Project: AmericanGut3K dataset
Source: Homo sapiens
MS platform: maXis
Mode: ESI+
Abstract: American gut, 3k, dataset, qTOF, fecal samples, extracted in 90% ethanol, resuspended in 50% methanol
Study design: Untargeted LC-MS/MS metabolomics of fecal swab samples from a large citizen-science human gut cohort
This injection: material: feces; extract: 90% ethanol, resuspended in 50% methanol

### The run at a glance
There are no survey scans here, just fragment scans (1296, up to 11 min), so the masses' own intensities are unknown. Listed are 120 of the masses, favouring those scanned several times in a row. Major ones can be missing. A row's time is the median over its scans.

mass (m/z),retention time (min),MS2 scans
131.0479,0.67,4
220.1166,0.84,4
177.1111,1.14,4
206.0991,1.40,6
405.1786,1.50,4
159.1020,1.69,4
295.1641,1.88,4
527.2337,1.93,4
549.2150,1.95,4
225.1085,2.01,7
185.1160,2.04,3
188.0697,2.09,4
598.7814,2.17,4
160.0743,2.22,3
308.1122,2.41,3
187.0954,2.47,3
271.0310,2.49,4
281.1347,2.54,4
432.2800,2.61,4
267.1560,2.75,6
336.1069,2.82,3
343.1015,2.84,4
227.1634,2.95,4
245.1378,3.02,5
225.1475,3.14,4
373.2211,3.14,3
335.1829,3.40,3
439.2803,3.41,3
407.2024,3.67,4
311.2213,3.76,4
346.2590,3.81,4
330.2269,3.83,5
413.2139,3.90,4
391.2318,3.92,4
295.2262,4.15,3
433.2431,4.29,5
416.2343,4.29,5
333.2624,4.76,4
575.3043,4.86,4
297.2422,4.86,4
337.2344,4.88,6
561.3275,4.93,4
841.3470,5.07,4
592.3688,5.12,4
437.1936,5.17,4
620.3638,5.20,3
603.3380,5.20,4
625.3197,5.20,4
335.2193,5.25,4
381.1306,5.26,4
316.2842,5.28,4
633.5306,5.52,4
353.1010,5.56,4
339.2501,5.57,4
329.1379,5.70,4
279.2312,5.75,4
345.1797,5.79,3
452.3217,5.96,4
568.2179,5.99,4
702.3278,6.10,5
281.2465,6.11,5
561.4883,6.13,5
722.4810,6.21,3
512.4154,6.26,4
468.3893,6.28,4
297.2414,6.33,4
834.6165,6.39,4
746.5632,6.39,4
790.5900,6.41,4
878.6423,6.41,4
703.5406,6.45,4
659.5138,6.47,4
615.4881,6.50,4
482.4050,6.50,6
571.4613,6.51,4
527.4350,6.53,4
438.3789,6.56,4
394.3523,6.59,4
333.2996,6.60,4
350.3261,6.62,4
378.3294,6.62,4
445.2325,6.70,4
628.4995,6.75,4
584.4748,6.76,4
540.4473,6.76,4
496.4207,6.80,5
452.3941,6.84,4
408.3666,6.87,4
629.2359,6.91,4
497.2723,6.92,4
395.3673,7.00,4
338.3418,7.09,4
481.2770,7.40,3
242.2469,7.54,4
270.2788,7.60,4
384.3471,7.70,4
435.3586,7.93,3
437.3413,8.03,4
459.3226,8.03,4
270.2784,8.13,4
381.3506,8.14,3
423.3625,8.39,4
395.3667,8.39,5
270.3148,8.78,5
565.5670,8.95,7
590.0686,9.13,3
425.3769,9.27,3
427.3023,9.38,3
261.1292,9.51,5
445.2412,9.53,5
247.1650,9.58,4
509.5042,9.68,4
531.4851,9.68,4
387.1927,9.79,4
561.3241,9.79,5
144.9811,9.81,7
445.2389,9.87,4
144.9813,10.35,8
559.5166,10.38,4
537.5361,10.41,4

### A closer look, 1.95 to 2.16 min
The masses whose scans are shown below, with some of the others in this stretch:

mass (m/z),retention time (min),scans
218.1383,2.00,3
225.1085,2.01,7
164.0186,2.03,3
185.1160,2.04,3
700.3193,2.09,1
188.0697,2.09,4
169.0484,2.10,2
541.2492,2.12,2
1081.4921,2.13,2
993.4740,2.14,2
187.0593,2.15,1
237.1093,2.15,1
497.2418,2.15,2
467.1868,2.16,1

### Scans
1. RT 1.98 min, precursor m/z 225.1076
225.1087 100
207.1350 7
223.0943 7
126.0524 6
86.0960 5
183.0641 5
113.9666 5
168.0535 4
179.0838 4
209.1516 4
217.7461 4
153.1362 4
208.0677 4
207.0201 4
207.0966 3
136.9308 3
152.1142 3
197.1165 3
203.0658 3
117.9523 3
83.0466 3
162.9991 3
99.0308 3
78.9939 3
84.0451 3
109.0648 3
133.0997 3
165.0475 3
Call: Precursor loses H2O to 207.0966. By mass alone: 84.0451 C4H6NO+. Commonly read as 84.0451 (glutamate or glutamine fragment), though other structures fit. No confident formula. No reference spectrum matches.

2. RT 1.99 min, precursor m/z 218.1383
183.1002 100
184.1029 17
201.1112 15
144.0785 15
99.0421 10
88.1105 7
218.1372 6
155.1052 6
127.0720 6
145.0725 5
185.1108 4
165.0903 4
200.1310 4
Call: Ion formula C10H20NO4+; adduct and structure open. A better scan would help confirm this. Estimated probability 0.95.
Peaks:
  m/z 165.0903 C10H13O2+ loss of 2 H2O + NH3
  m/z 183.1002 C10H15O3+ loss of H2O + NH3
  m/z 201.1112 C10H17O4+ loss of NH3
  m/z 218.1372 C10H20NO4+ precursor

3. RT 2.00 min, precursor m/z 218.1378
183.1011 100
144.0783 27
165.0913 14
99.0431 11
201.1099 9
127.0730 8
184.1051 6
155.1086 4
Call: Best ion formula, uncertain: C10H20NO4+. A better scan would help confirm this. Estimated probability 0.78.
Peaks:
  m/z 99.0431 C5H7O2+
  m/z 165.0913 C10H13O2+ loss of 2 H2O + NH3
  m/z 183.1011 C10H15O3+ loss of H2O + NH3

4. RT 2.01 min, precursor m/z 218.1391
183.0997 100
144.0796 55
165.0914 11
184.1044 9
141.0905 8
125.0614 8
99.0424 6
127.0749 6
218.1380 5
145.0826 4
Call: Ion formula C10H20NO4+; adduct and structure open. A better scan would help confirm this.

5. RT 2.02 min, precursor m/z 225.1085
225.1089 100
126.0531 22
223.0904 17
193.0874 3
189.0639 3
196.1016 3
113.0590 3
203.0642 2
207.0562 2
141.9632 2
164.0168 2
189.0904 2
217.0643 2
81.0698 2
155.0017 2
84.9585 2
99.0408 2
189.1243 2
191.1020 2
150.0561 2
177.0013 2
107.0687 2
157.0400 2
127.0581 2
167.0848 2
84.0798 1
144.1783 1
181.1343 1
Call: By mass alone: 84.0798 C5H10N+, 81.0698 C6H9+. No confident formula. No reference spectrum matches.

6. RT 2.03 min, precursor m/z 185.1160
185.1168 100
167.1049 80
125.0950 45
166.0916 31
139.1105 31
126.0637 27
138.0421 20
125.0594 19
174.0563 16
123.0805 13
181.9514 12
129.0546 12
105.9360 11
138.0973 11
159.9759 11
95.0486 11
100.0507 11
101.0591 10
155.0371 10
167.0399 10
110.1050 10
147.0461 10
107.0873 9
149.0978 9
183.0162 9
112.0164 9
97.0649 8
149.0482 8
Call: Best ion formula, uncertain: C10H17O3+.

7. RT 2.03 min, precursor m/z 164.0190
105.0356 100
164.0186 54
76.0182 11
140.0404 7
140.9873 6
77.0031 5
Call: Best ion formula, uncertain: C5H10NOS2+. This spectrum alone may not be enough to confirm it. Estimated probability 0.76.
Structure candidates for C5H9NOS2 [M+H]+, most likely first:
  0.52 Iberin, C[S+]([O-])CCCN=C=S
  0.48 none of these
Peaks:
  m/z 105.0356 C4H9OS+ loss of CHNS
  m/z 164.0186 C5H10NOS2+ precursor

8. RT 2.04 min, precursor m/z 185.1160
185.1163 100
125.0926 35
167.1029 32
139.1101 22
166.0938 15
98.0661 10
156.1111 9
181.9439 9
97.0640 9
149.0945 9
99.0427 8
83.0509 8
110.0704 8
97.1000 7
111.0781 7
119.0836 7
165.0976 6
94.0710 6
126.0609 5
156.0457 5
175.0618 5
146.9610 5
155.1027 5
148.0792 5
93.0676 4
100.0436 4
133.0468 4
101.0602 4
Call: Best ion formula, uncertain: C10H17O3+. A better scan would help confirm this.

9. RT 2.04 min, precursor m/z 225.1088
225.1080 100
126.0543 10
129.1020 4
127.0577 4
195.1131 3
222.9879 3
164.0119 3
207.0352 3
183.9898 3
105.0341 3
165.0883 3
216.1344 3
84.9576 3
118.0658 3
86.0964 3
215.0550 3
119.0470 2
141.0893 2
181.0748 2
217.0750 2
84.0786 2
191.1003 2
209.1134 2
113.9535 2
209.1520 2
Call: Precursor loses C2H4O2 to 165.0883. No confident formula. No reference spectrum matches.

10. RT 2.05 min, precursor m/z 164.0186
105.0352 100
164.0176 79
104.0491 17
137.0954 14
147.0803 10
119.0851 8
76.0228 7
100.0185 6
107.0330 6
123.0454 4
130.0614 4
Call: No confident formula. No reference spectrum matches.

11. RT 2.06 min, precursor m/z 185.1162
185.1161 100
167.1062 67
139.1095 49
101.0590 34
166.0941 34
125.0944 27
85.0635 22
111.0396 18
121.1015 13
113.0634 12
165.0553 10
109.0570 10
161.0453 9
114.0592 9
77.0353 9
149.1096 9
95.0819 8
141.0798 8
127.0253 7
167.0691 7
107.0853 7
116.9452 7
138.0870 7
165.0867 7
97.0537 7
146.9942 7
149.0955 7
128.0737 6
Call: Best ion formula, uncertain: C10H17O3+.

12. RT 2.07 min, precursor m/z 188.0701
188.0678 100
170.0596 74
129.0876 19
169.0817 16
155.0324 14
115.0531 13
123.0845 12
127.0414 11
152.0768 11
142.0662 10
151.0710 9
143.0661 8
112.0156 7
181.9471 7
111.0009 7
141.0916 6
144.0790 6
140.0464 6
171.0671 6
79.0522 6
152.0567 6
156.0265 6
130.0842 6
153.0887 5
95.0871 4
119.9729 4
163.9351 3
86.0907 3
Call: Precursor loses H2O to 170.0596. Formula candidates: C11H10NO2+, score 0.88. Assuming C11H10NO2+: assigned ions: 170.0596 C11H8NO+, 115.0531 C9H7+. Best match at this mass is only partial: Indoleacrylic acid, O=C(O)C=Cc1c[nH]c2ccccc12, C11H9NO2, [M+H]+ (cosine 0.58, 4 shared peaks).

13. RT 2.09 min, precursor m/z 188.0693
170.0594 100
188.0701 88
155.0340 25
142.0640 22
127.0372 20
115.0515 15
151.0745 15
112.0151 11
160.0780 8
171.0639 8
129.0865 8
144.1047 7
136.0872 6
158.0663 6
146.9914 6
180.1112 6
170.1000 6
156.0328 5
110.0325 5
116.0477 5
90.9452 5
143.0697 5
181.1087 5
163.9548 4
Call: Ion formula C11H10NO2+; adduct and structure open. A better scan would help confirm this. Estimated probability 0.97.
Peaks:
  m/z 142.0640 C10H8N+ loss of CH2O2
  m/z 170.0594 C11H8NO+ loss of H2O
  m/z 188.0701 C11H10NO2+ precursor

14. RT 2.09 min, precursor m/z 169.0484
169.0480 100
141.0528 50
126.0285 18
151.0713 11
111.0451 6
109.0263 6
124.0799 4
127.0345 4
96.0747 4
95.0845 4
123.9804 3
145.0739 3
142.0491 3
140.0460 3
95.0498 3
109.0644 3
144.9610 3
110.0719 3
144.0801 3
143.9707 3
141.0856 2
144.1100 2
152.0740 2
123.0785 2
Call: Best ion formula, uncertain: C8H9O4+. This ion alone may not settle the call.

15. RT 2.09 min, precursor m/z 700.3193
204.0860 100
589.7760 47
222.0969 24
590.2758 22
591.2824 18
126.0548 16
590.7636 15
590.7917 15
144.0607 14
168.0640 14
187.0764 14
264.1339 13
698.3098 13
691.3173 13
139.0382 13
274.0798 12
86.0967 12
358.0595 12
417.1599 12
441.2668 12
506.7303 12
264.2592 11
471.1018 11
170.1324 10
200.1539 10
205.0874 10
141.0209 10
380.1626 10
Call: Best ion formula, uncertain: C33H50NO15+. Estimated probability 0.58.
Peaks:
  m/z 86.0967 C5H12N+
  m/z 126.0548 C6H8NO2+
  m/z 139.0382 C7H7O3+
  m/z 204.0860 C8H14NO5+
  m/z 222.0969 C8H16NO6+
  m/z 264.1339 C15H20O4+•
  m/z 358.0595 C10H16NO13+
  m/z 380.1626 C26H22NO2+
  m/z 417.1599 C15H29O13+
  m/z 441.2668 C20H41O10+
  m/z 471.1018 C19H21NO13+•
  m/z 590.2758 C27H44NO13+
  m/z 591.2824 C31H43O11+

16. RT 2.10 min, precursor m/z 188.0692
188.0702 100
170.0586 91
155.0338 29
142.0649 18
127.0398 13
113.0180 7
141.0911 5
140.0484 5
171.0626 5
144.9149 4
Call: Ion formula C11H10NO2+; adduct and structure open. A better scan would help confirm this. Estimated probability 0.97.
Peaks:
  m/z 140.0484 C10H6N+ loss of CH4O2
  m/z 142.0649 C10H8N+ loss of CH2O2
  m/z 170.0586 C11H8NO+ loss of H2O
  m/z 188.0702 C11H10NO2+ precursor

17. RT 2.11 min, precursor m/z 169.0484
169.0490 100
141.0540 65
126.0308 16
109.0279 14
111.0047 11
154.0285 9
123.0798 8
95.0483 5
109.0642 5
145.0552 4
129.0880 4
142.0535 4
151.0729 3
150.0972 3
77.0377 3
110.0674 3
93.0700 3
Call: Best ion formula, uncertain: C8H9O4+. This ion alone may not settle the call. Estimated probability 0.50.
Peaks:
  m/z 77.0377 C6H5+ loss of C2H4O4
  m/z 95.0483 C6H7O+ loss of C2H2O3
  m/z 109.0279 C6H5O2+ loss of C2H4O2
  m/z 126.0308 C6H6O3+•
  m/z 141.0540 C7H9O3+ loss of CO
  m/z 169.0490 C8H9O4+ precursor

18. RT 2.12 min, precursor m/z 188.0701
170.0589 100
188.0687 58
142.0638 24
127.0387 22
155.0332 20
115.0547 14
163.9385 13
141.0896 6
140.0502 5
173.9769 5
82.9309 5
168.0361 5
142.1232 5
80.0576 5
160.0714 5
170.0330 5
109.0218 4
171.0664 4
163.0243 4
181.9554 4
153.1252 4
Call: Precursor loses H2O to 170.0589, CH2O2 to 142.0638. Formula candidates: C11H10NO2+, score 0.89. Assuming C11H10NO2+: assigned ions: 170.0589 C11H8NO+, 115.0547 C9H7+. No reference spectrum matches.

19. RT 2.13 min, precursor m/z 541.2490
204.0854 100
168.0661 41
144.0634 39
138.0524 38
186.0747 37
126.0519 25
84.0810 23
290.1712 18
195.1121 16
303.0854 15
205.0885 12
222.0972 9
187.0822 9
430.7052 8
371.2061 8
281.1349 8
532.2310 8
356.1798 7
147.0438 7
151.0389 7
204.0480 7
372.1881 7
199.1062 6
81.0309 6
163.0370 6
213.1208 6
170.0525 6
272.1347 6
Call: By mass alone: 168.0661 C8H10NO3+, 84.0810 C5H10N+. Commonly read as 84.0810 (lysine or pipecolate immonium), though other structures fit. No confident formula. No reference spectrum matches.

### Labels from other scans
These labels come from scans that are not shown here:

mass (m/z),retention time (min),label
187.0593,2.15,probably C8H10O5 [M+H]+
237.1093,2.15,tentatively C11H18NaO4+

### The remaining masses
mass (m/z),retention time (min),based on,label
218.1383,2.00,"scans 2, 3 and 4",probably C10H20NO4+
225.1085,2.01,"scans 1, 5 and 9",no label
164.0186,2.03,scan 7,tentatively C5H10NOS2+
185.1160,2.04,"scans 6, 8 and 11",tentatively C10H17O3+
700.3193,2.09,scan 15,tentatively C33H50NO15+
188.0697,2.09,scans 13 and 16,probably C11H10NO2+
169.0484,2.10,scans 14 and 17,tentatively C8H9O4+
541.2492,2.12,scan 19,no label
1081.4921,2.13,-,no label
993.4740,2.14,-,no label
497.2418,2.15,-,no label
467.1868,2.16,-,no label